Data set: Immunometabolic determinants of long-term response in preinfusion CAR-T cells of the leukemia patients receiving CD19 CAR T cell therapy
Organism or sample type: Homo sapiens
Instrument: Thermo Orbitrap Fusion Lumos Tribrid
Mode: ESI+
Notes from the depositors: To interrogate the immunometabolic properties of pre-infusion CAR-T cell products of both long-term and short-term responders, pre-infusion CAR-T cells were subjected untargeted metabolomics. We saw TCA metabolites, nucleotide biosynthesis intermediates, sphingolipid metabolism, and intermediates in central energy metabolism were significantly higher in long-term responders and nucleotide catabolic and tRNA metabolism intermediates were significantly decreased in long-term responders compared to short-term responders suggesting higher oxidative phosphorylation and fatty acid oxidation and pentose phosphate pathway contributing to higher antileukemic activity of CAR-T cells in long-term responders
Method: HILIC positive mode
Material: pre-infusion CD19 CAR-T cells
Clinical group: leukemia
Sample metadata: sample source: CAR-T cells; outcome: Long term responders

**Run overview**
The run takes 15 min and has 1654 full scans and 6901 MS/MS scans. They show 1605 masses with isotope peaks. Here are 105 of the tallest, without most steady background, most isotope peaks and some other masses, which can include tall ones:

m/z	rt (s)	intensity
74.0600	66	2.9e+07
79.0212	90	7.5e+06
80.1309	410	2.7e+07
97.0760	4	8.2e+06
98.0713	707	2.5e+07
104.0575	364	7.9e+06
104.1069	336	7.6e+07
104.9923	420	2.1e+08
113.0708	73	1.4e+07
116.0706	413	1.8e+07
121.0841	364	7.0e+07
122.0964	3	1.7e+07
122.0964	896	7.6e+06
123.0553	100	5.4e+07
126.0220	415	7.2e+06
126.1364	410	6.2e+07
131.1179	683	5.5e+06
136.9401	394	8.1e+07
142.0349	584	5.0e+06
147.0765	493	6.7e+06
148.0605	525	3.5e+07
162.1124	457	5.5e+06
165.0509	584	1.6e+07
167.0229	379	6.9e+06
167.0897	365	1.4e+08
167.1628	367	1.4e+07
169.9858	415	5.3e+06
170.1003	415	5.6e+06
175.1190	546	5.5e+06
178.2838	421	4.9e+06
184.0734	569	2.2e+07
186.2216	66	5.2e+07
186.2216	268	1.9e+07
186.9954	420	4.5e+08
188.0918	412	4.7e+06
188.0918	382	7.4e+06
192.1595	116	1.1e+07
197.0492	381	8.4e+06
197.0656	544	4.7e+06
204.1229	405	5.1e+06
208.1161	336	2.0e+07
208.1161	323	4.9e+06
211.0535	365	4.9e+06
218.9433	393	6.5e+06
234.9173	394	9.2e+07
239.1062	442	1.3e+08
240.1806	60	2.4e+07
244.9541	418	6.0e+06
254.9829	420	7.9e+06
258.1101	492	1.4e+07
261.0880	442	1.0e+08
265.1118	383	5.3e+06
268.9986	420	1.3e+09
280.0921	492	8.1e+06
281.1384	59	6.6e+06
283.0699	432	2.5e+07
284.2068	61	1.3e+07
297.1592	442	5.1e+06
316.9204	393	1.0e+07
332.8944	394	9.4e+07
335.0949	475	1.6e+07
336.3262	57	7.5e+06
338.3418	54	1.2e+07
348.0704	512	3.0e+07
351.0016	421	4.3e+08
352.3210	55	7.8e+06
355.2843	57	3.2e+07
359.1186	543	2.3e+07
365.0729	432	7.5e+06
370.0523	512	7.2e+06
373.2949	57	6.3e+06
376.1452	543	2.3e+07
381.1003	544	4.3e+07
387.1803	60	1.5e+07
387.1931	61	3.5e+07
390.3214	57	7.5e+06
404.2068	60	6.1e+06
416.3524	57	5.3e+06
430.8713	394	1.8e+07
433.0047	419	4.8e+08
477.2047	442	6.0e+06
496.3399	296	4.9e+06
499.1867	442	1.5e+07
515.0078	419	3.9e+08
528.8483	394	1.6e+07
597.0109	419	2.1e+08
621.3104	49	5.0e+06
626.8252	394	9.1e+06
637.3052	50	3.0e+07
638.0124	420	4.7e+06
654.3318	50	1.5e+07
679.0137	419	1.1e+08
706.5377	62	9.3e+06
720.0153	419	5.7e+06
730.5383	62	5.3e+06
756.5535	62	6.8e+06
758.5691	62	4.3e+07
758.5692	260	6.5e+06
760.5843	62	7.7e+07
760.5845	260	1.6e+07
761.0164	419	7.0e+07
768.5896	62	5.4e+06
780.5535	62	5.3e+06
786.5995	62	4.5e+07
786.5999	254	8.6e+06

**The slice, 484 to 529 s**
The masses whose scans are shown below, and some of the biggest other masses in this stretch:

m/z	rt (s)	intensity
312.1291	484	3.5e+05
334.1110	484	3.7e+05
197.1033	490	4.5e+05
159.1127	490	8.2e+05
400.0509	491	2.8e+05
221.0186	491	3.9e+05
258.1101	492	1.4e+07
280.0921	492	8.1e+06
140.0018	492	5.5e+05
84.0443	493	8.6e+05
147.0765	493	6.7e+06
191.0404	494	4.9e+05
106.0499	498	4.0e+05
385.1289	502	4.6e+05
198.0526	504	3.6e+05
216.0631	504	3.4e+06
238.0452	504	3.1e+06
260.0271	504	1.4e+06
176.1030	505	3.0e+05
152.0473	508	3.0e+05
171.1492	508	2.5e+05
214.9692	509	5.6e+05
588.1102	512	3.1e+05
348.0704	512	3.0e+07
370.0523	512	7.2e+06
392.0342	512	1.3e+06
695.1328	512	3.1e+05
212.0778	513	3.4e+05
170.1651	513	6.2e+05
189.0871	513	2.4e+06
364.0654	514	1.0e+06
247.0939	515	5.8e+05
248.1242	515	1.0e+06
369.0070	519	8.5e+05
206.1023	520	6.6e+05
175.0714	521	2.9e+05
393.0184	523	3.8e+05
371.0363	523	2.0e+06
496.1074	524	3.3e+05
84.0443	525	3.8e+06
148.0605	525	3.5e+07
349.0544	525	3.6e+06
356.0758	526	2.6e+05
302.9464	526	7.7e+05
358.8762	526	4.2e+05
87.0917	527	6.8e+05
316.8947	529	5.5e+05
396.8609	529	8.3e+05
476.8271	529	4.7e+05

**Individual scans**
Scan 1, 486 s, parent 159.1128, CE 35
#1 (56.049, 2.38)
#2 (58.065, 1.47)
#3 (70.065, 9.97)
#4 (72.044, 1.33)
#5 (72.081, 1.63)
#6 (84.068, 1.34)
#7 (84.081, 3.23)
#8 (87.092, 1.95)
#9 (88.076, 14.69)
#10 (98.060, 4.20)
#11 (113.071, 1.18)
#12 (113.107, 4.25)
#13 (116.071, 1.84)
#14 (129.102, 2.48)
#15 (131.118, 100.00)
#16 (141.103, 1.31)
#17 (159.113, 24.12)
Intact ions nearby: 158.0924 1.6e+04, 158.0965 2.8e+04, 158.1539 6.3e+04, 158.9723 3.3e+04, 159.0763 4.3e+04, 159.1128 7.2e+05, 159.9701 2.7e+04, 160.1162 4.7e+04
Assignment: [M+H]+ of C7H14N2O2, probably 4-(2-hydroxyethyl)piperazine-1-carbaldehyde, O=CN1CCN(CCO)CC1. Class: Diazinanes.
Assigned peaks:
m/z 70.065 C4H8N+ (C3H7NO2 lost)
m/z 88.076 C4H10NO+ (C3H5NO lost)
m/z 98.060 C5H8NO+ (C2H7NO lost)
m/z 113.107 C6H13N2+ (CH2O2 lost)
m/z 131.118 C6H15N2O+ (CO lost)
m/z 159.113 C7H15N2O2+ (precursor)
Possible structures for C7H14N2O2 [M+H]+ (probability):
4-(2-hydroxyethyl)piperazine-1-carbaldehyde, O=CN1CCN(CCO)CC1: 74%
1-(2-hydroxyethyl)-3-methylpiperazin-2-one, CC1NCCN(CCO)C1=O: 3%
none of these: 23%

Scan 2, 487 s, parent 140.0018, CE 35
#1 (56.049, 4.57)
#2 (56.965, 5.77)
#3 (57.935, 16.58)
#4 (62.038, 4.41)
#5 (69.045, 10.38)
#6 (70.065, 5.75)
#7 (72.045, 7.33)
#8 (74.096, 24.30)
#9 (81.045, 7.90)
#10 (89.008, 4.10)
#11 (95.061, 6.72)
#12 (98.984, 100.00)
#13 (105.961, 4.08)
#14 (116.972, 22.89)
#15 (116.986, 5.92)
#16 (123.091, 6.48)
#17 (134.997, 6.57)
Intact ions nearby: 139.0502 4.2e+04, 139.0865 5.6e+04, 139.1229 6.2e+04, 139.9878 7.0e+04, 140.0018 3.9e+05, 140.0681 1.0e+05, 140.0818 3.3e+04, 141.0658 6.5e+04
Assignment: Likely inorganic or metal-containing ion.

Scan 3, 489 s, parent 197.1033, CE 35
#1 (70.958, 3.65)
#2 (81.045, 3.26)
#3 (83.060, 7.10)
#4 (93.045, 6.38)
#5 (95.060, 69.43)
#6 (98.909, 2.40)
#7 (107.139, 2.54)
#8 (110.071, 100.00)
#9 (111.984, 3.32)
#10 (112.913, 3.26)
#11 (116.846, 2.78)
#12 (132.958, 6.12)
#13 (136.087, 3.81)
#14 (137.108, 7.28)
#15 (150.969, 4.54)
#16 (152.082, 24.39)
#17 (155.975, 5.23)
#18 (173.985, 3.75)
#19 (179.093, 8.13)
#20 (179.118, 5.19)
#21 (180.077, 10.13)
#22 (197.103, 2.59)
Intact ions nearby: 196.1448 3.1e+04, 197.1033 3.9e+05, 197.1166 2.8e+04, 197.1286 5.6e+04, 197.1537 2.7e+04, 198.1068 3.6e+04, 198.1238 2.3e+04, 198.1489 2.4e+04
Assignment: Ion C8H13N4O2+, likely [M+H]+ of C8H12N4O2; structure open. Class: Carboxylic acids and derivatives.
Assigned peaks:
m/z 83.060 C4H7N2+
m/z 93.045 C5H5N2+
m/z 95.060 C5H7N2+
m/z 110.071 C5H8N3+ (C3H5NO2 lost)
m/z 152.082 C7H10N3O+ (CH3NO lost)
m/z 179.093 C8H11N4O+ (H2O lost)
m/z 180.077 C8H10N3O2+ (NH3 lost)
m/z 197.103 C8H13N4O2+ (precursor)
Possible structures for C8H12N4O2 [M+H]+ (probability):
2-acetamido-3-(1H-imidazol-5-yl)propanamide, CC(=O)NC(Cc1cnc[nH]1)C(N)=O: 43%
N-acetyl-2-amino-3-(1H-imidazol-5-yl)propanamide, CC(=O)NC(=O)C(N)Cc1cnc[nH]1: 32%
none of these: 25%

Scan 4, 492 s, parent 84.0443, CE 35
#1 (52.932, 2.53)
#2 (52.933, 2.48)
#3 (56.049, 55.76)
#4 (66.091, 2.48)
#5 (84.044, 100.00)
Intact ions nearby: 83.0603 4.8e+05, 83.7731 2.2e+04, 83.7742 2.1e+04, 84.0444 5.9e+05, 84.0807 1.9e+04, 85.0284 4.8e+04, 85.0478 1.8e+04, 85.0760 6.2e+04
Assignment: The ion is C4H6NO+. May be an in-source fragment.
Assigned peaks:
m/z 56.049 C3H6N+ (CO lost)
m/z 84.044 C4H6NO+ (precursor)

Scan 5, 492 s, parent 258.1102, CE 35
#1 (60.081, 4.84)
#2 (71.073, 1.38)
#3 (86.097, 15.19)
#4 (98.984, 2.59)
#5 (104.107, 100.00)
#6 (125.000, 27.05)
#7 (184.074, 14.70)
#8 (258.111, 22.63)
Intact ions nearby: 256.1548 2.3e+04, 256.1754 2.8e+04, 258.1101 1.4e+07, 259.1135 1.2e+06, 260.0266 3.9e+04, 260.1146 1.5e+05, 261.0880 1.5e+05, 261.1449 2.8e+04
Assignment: C8H20NO6P, seen as [M+H]+. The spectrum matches Glycero-3-phosphocholine, C[N+](C)(C)CCOP(=O)([O-])OCC(O)CO (MSI level 2). Class: Glycerophospholipids.
Assigned peaks:
m/z 60.081 C3H10N+
m/z 86.097 C5H12N+
m/z 98.984 H4O4P+
m/z 104.107 C5H14NO+
m/z 125.000 C2H6O4P+
m/z 184.074 C5H15NO4P+ (C3H6O2 lost)
m/z 258.111 C8H21NO6P+ (precursor)

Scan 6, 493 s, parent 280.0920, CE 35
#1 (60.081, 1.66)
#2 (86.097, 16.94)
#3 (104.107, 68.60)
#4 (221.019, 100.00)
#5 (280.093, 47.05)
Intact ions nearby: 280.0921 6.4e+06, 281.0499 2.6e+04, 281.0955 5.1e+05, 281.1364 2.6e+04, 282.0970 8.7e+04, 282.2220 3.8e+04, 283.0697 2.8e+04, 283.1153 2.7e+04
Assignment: Elutes with scan 5, and the two masses fit one molecule, C8H20NO6P, as [M+H]+ there and [M+Na]+ here. [M+Na]+ of C8H20NO6P: Glycero-3-phosphocholine, C[N+](C)(C)CCOP(=O)([O-])OCC(O)CO. Class: Glycerophospholipids.
Assigned peaks:
m/z 86.097 C5H12N+
m/z 104.107 C5H14NO+ choline
m/z 221.019 C5H11NaO6P+ (piece *CCOP(=O)([O-])OCC(O)CO)
m/z 280.093 C8H20NNaO6P+ (precursor)
Possible structures for C8H20NO6P [M+Na]+ (probability):
Glycero-3-phosphocholine, C[N+](C)(C)CCOP(=O)([O-])OCC(O)CO: 98%
none of these: 2%

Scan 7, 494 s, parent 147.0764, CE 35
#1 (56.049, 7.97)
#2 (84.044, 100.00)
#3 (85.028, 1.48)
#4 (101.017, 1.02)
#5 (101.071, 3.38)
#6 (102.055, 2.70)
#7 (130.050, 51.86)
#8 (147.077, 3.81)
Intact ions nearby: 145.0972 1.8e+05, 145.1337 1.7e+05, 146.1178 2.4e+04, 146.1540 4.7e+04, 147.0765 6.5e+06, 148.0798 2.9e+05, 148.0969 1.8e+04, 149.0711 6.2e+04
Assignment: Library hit: Glutamine; C5H10N2O3; [M+H]+; N=C(O)CCC(N)C(=O)O. Class: Organic acids and derivatives / Carboxylic acids and derivatives.
Assigned peaks:
m/z 56.049 C3H6N+ (C2H5NO3 lost)
m/z 84.044 C4H6NO+ (CH5NO2 lost)
m/z 85.028 C4H5O2+ (CH6N2O lost)
m/z 101.071 C4H9N2O+ (CH2O2 lost)
m/z 102.055 C4H8NO2+ (CH3NO lost)
m/z 130.050 C5H8NO3+ (NH3 lost)
m/z 147.077 C5H11N2O3+ (precursor)

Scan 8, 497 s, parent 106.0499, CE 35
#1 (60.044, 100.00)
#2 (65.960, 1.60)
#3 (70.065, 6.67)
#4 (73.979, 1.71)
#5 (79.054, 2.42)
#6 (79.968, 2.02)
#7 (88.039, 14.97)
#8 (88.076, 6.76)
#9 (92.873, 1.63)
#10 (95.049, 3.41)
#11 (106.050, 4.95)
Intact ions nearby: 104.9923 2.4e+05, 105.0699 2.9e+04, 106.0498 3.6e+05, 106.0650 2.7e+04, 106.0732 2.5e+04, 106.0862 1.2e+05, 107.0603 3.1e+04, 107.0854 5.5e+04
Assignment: [M+H]+ of C3H7NO3, probably SERINE, NC(CO)C(=O)O. Class: Carboxylic acids and derivatives.
Assigned peaks:
m/z 60.044 C2H6NO+ (CH2O2 lost)
m/z 88.039 C3H6NO2+ (H2O lost)
m/z 106.050 C3H8NO3+ (precursor)
Possible structures for C3H7NO3 [M+H]+ (probability):
SERINE, NC(CO)C(=O)O: 83%
none of these: 17%

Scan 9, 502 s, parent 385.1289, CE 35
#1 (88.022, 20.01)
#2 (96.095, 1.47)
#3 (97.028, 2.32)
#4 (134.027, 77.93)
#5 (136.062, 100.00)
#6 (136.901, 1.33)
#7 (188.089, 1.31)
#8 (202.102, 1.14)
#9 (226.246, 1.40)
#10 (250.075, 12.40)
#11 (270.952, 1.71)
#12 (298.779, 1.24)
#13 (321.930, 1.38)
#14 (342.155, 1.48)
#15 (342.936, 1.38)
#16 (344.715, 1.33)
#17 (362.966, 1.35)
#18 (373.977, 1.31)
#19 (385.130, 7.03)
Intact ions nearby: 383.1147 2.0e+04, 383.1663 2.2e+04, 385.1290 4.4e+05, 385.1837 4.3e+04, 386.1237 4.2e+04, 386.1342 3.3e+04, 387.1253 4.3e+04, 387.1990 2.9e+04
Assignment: Level 2: S-adenosylhomocysteine | C14H20N6O5S | [M+H]+ | Nc1ncnc2c1ncn2C1OC(CSCCC(N)C(=O)O)C(O)C1O.
Assigned peaks:
m/z 88.022 C3H6NS+
m/z 97.028 C5H5O2+
m/z 134.027 C4H8NO2S+ (piece *SCCC(N)C(=O)O)
m/z 136.062 C5H6N5+ protonated adenine
m/z 385.130 C14H21N6O5S+ (precursor)

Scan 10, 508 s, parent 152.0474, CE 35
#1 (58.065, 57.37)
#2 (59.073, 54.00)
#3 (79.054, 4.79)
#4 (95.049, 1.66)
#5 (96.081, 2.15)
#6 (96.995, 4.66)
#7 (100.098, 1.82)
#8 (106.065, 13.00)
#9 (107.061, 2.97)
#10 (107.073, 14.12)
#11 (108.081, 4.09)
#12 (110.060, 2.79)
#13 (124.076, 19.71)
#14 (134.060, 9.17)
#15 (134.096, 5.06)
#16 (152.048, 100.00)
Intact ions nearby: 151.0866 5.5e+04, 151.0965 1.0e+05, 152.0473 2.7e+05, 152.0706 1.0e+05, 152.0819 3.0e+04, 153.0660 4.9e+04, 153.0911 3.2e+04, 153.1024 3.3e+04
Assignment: The ion is C6H11KNO+. Another ion of the same compound would help confirm this.
Assigned peaks:
m/z 58.065 C3H8N+ (C3H3KO lost)
m/z 79.054 C6H7+
m/z 152.048 C6H11KNO+ (precursor)

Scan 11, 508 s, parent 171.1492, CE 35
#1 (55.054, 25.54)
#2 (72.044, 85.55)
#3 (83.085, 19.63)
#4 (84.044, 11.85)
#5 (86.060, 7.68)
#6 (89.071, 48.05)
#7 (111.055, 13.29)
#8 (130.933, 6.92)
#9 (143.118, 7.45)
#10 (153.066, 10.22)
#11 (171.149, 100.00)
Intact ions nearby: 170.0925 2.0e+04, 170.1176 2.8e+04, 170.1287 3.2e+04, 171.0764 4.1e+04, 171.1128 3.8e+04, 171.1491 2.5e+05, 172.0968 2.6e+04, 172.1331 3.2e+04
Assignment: Ion C9H19N2O+, likely [M+H]+ of C9H18N2O; structure open.
Assigned peaks:
m/z 55.054 C4H7+
m/z 72.044 C3H6NO+ (C6H13N lost)
m/z 83.085 C6H11+ (C3H8N2O lost)
m/z 84.044 C4H6NO+ (C5H13N lost)
m/z 86.060 C4H8NO+ (C5H11N lost)
m/z 89.071 C3H9N2O+ (C6H10 lost)
m/z 143.118 C7H15N2O+ (C2H4 lost)
m/z 171.149 C9H19N2O+ (precursor)
Possible structures for C9H18N2O [M+H]+ (probability):
3-Cyclohexyl-1,1-dimethylurea, CN(C)C(=O)NC1CCCCC1: 27%
none of these: 73%

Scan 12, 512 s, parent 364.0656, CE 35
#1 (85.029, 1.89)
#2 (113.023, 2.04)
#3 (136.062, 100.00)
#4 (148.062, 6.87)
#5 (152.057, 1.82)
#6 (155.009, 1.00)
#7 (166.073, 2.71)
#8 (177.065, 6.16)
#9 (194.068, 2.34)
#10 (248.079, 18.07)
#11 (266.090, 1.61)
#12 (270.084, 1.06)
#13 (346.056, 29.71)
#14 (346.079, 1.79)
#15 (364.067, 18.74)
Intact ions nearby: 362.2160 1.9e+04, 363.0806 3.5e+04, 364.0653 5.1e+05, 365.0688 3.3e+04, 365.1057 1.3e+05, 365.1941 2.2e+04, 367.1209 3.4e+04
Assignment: Ion C10H15N5O8P+, likely [M+H]+ of C10H14N5O8P; structure open.
Assigned peaks:
m/z 136.062 C5H6N5+
m/z 148.062 C6H6N5+
m/z 177.065 C9H9N2O2+
m/z 248.079 C8H15N3O4P+
m/z 364.067 C10H15N5O8P+ (precursor)
Possible structures for C10H14N5O8P [M+H]+ (probability):
Fosdenopterin, Nc1nc2c(c(=O)[nH]1)NC1C(N2)OC2COP(=O)(O)OC2C1(O)O: 7%
Nc1ncnc2c1ncn2C1(O)OC(COP(=O)(O)O)C(O)C1O (in silico): 3%
none of these: 90%

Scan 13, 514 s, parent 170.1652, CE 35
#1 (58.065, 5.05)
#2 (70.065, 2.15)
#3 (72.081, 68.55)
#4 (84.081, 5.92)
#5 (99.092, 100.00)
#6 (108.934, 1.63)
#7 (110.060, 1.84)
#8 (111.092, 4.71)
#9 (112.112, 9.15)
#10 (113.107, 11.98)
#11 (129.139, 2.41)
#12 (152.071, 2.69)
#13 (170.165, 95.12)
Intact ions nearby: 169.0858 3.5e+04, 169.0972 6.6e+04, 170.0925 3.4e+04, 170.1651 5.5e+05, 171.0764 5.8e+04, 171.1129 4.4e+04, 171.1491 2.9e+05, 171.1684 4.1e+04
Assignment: Ion C9H20N3+, likely [M+H]+ of C9H19N3; structure open.
Assigned peaks:
m/z 58.065 C3H8N+
m/z 72.081 C4H10N+ (C5H10N2 lost)
m/z 84.081 C5H10N+ (C4H10N2 lost)
m/z 99.092 C5H11N2+ (C4H9N lost)
m/z 111.092 C6H11N2+ (C3H9N lost)
m/z 112.112 C7H14N+ (C2H6N2 lost)
m/z 113.107 C6H13N2+ (C3H7N lost)
m/z 170.165 C9H20N3+ (precursor)

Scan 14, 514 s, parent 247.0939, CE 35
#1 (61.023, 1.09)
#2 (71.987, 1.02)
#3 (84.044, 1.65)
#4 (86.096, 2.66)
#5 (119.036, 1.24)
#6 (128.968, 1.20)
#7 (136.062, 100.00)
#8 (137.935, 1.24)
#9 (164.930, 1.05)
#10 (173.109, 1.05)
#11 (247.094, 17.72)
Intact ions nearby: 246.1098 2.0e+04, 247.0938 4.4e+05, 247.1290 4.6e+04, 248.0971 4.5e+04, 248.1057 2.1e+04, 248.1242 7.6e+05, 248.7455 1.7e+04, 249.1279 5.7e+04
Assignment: The ion is C10H11N6O2+.
Assigned peaks:
m/z 136.062 C5H6N5+
m/z 247.094 C10H11N6O2+ (precursor)
Possible structures for C10H10N6O2 [M+H]+ (probability):
Nc1ncnc2c1ncn2C1CCC(=O)NC1=O (in silico): 9%
O=C1CCC(C(=O)Nc2ncnc3nc[nH]c23)N1 (in silico): 6%
none of these: 85%

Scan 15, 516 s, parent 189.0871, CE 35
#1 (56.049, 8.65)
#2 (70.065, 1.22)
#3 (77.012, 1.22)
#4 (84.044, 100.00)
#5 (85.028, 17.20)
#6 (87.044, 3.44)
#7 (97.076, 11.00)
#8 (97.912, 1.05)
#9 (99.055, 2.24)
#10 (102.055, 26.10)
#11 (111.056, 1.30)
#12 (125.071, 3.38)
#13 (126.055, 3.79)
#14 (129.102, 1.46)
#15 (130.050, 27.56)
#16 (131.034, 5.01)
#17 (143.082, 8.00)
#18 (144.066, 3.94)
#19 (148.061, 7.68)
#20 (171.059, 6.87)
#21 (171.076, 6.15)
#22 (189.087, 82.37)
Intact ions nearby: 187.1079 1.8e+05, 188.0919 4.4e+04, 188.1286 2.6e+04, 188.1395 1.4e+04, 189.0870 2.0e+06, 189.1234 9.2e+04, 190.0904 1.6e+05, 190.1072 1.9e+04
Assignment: Ion C7H13N2O4+, likely [M+H]+ of C7H12N2O4; structure open. Class: Carboxylic acids and derivatives.
Assigned peaks:
m/z 56.049 C3H6N+
m/z 84.044 C4H6NO+
m/z 85.028 C4H5O2+
m/z 97.076 C5H9N2+ (C2H4O4 lost)
m/z 102.055 C4H8NO2+ (C3H5NO2 lost)
m/z 130.050 C5H8NO3+ (C2H5NO lost)
m/z 131.034 C5H7O4+ (C2H6N2 lost)
m/z 143.082 C6H11N2O2+ (CH2O2 lost)
m/z 148.061 C5H10NO4+ (C2H3N lost)
m/z 171.076 C7H11N2O3+ (H2O lost)
m/z 189.087 C7H13N2O4+ (precursor)
Possible structures for C7H12N2O4 [M+H]+ (probability):
2-(1-aminoethylideneamino)pentanedioic acid, CC(N)=NC(CCC(=O)O)C(=O)O: 39%
2-(ethyldiazenyl)pentanedioic acid, CCN=NC(CCC(=O)O)C(=O)O: 6%
2-(methyliminomethylamino)pentanedioic acid, CN=CNC(CCC(=O)O)C(=O)O: 5%
none of these: 50%

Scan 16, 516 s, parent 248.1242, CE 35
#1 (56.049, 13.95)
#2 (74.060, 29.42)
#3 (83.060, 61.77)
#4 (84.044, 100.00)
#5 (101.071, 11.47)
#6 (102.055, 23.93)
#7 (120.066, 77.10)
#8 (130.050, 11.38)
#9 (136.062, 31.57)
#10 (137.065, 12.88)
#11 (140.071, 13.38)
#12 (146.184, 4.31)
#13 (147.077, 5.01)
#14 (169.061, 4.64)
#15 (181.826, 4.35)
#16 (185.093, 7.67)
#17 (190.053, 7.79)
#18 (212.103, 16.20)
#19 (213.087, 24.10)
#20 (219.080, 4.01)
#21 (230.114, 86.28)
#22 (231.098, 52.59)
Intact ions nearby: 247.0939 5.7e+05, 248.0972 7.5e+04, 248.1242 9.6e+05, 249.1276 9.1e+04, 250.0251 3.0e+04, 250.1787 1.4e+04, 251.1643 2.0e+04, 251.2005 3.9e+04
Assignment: Tentatively Glutaminyl-threonine, CC(O)C(NC(=O)C(N)CCC(N)=O)C(=O)O or a related isomer (C9H17N3O5, [M+H]+). Class: Carboxylic acids and derivatives.
Assigned peaks:
m/z 56.049 C3H6N+
m/z 74.060 C3H8NO+
m/z 83.060 C4H7N2+
m/z 84.044 C4H6NO+
m/z 101.071 C4H9N2O+
m/z 102.055 C4H8NO2+
m/z 120.066 C4H10NO3+
m/z 130.050 C5H8NO3+
m/z 140.071 C7H10NO2+
m/z 147.077 C5H11N2O3+
m/z 169.061 C7H9N2O3+
m/z 185.093 C8H13N2O3+ (CH5NO2 lost)
m/z 212.103 C9H14N3O3+ (2 H2O lost)
m/z 213.087 C9H13N2O4+ (H2O + NH3 lost)
m/z 230.114 C9H16N3O4+ (H2O lost)
m/z 231.098 C9H15N2O5+ (NH3 lost)

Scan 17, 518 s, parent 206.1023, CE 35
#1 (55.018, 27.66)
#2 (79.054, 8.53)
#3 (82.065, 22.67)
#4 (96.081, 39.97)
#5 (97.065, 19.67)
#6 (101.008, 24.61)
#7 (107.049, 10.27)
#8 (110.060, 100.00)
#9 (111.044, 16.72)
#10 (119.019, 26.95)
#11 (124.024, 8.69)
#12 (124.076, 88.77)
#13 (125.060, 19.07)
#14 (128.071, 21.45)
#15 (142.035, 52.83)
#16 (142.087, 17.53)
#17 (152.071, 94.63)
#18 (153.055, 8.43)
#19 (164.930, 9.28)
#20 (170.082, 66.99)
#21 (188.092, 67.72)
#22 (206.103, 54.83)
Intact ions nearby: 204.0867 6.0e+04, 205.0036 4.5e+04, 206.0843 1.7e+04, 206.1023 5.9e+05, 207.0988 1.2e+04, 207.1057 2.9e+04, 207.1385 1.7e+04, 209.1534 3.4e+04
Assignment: Ion C8H16NO5+, likely [M+H]+ of C8H15NO5; structure open.
Assigned peaks:
m/z 55.018 C3H3O+
m/z 79.054 C6H7+
m/z 82.065 C5H8N+
m/z 96.081 C6H10N+
m/z 97.065 C6H9O+
m/z 107.049 C7H7O+
m/z 110.060 C6H8NO+
m/z 111.044 C6H7O2+
m/z 124.024 C2H6NO5+ (C6H10 lost)
m/z 124.076 C7H10NO+
m/z 125.060 C7H9O2+
m/z 128.071 C6H10NO2+ (C2H6O3 lost)
m/z 142.087 C7H12NO2+ (CH2O2 + H2O lost)
m/z 152.071 C8H10NO2+ (3 H2O lost)
m/z 153.055 C8H9O3+ (2 H2O + NH3 lost)
m/z 170.082 C8H12NO3+ (2 H2O lost)
m/z 188.092 C8H14NO4+ (H2O lost)
m/z 206.103 C8H16NO5+ (precursor)
Possible structures for C8H15NO5 [M+H]+ (probability):
NC(CCC(=O)O)C(O)CCC(=O)O (in silico): 6%
3-amino-4-hydroxyoctanedioic acid, NC(CC(=O)O)C(O)CCCC(=O)O: 3%
NC(CCCC(=O)O)C(O)CC(=O)O (in silico): 3%
none of these: 88%

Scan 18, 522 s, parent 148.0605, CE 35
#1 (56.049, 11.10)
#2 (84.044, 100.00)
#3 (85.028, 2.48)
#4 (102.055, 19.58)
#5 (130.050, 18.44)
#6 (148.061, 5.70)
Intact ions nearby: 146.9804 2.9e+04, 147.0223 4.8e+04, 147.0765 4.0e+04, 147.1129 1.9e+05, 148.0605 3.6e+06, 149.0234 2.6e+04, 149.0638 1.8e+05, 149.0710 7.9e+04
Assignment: C5H9NO4, seen as [M+H]+. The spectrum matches glutamic acid, C(=O)(O)C(N)CCC(=O)O (MSI level 2). Class: Organic acids and derivatives > Carboxylic acids and derivatives.
Assigned peaks:
m/z 56.049 C3H6N+ (C2H4O4 lost)
m/z 84.044 C4H6NO+ (CH2O2 + H2O lost)
m/z 85.028 C4H5O2+ (CH5NO2 lost)
m/z 102.055 C4H8NO2+ (CH2O2 lost)
m/z 130.050 C5H8NO3+ (H2O lost)
m/z 148.061 C5H10NO4+ (precursor)

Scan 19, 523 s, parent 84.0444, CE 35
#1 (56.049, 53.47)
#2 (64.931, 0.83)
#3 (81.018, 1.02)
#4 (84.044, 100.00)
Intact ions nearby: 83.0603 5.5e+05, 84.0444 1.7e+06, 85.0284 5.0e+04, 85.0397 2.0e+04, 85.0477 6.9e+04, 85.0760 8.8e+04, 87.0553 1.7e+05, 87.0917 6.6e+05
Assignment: Appears at about the same time as scan 18, which has this ion among its fragments, so it may be a piece broken off in the ion source. Without that clue: The ion is C4H6NO+. May be an in-source fragment.
Assigned peaks:
m/z 56.049 C3H6N+ (CO lost)
m/z 84.044 C4H6NO+ (precursor)

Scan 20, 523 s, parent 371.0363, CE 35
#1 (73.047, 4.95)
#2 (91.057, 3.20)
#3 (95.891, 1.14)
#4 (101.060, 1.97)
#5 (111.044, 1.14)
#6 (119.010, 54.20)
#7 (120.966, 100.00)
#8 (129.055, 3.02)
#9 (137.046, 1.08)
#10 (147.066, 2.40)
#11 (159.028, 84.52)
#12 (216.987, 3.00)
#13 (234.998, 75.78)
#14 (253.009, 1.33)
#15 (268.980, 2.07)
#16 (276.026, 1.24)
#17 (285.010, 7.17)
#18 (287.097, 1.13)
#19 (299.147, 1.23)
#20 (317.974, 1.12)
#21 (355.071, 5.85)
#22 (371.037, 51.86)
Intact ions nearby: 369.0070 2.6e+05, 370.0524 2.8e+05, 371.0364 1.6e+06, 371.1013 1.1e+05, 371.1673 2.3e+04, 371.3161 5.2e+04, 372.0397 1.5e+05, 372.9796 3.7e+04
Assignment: Putatively Inosine-5'-monophosphate (C10H13N4O8P, [M+Na]+): O=c1[nH]cnc2c1ncn2C1OC(COP(=O)(O)O)C(O)C1O. Class: Purine nucleotides.
Assigned peaks:
m/z 119.010 C5H4NaO2+
m/z 137.046 C5H5N4O+ (piece *n1cnc2c(=O)[nH]cnc21)
m/z 216.987 C5H7NaO6P+
m/z 371.037 C10H13N4NaO8P+ (precursor)

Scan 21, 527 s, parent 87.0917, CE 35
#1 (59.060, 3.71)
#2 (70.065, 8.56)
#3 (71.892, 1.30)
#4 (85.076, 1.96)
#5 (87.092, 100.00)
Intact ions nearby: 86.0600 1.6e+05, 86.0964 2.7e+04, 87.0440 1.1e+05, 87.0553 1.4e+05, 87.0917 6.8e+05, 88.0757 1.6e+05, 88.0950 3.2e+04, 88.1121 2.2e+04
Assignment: Ion C4H11N2+, likely [M+H]+ of C4H10N2; structure open.
Assigned peaks:
m/z 59.060 C2H7N2+ (C2H4 lost)
m/z 70.065 C4H8N+ (NH3 lost)
m/z 87.092 C4H11N2+ (precursor)
Possible structures for C4H10N2 [M+H]+ (probability):
Piperazine, C1CNCCN1: 9%
pyrrolidin-3-amine, NC1CCNC1: 9%
none of these: 82%

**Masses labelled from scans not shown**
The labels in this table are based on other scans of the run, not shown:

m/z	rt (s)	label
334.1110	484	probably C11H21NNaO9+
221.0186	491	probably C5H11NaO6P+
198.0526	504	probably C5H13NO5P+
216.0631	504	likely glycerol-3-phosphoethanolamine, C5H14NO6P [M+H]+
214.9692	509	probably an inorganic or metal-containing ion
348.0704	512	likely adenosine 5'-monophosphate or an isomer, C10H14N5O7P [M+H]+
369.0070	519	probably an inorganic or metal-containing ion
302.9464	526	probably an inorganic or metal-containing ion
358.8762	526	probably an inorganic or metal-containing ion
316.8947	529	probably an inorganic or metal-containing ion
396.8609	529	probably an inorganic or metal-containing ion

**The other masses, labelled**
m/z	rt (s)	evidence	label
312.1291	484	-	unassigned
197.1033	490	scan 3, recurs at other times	probably C8H12N4O2 [M+H]+ (perhaps background, or a peak's tail)
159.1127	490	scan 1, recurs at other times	likely 4-(2-hydroxyethyl)piperazine-1-carbaldehyde, C7H14N2O2 [M+H]+, usually a lab contaminant (perhaps background, or a peak's tail)
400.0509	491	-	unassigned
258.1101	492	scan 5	putatively Glycero-3-phosphocholine, C8H20NO6P [M+H]+
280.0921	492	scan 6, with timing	probably [M+Na]+ of the molecule that gives 258.1101 (putatively Glycero-3-phosphocholine)
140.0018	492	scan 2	probably an inorganic or metal-containing ion
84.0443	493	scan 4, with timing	C4H6NO+, probably an in-source fragment of the molecule that gives 147.0765 (putatively Glutamine)
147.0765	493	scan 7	putatively Glutamine, C5H10N2O3 [M+H]+
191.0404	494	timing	probably [M+2Na-H]+ of the molecule that gives 147.0765 (putatively Glutamine)
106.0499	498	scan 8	likely SERINE, C3H7NO3 [M+H]+
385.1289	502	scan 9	putatively S-adenosylhomocysteine, C14H20N6O5S [M+H]+
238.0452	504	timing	probably [M+Na]+ of the molecule that gives 216.0631 (likely glycerol-3-phosphoethanolamine)
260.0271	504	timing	probably [M+2Na-H]+ of the molecule that gives 216.0631 (likely glycerol-3-phosphoethanolamine)
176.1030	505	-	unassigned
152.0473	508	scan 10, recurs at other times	probably C6H11KNO+ (perhaps background, or a peak's tail)
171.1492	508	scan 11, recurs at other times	probably C9H18N2O [M+H]+ (perhaps background, or a peak's tail)
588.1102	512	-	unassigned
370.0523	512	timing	probably [M+Na]+ of the molecule that gives 348.0704 (likely adenosine 5'-monophosphate or an isomer)
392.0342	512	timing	probably [M+2Na-H]+ of the molecule that gives 348.0704 (likely adenosine 5'-monophosphate or an isomer)
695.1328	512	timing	probably [2M+H]+ of the molecule that gives 348.0704 (likely adenosine 5'-monophosphate or an isomer)
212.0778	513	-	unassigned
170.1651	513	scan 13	probably C9H19N3 [M+H]+
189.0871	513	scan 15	probably C7H12N2O4 [M+H]+
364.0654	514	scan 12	probably C10H14N5O8P [M+H]+
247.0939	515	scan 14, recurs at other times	C10H11N6O2+ (perhaps background, or a peak's tail)
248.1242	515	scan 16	tentatively Glutaminyl-threonine or an isomer, C9H17N3O5 [M+H]+
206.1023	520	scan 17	probably C8H15NO5 [M+H]+
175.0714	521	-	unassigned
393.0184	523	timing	probably [M+2Na-H]+ of the molecule that gives 371.0363 (putatively Inosine-5'-monophosphate)
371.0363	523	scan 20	putatively Inosine-5'-monophosphate, C10H13N4O8P [M+Na]+
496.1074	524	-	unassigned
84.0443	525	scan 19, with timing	C4H6NO+, probably an in-source fragment of the molecule that gives 148.0605 (putatively glutamic acid)
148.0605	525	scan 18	putatively glutamic acid, C5H9NO4 [M+H]+
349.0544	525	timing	probably [M+H]+ of the molecule that gives 371.0363 (putatively Inosine-5'-monophosphate)
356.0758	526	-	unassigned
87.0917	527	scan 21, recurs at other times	probably C4H10N2 [M+H]+ (perhaps background, or a peak's tail)
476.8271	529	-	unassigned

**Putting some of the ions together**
- At 492 s, 2 masses probably come from one molecule, putatively Glycero-3-phosphocholine (C8H20NO6P): 258.1101 [M+H]+ and 280.0921 [M+Na]+.
- At 493 s, 3 masses probably come from one molecule, putatively Glutamine (C5H10N2O3): 147.0765 [M+H]+, 191.0404 [M+2Na-H]+ and 84.0443 fragment.
- At 504 s, 3 masses probably come from one molecule, likely glycerol-3-phosphoethanolamine (C5H14NO6P): 216.0631 [M+H]+, 238.0452 [M+Na]+ and 260.0271 [M+2Na-H]+.
- At 512 s, 4 masses probably come from one molecule, likely adenosine 5'-monophosphate or an isomer (C10H14N5O7P): 348.0704 [M+H]+, 370.0523 [M+Na]+, 392.0342 [M+2Na-H]+ and 695.1328 [2M+H]+.
- At 523 s, 3 masses probably come from one molecule, putatively Inosine-5'-monophosphate (C10H13N4O8P): 371.0363 [M+Na]+, 349.0544 [M+H]+ and 393.0184 [M+2Na-H]+.
- At 525 s, 2 masses probably come from one molecule, putatively glutamic acid (C5H9NO4): 148.0605 [M+H]+ and 84.0443 fragment.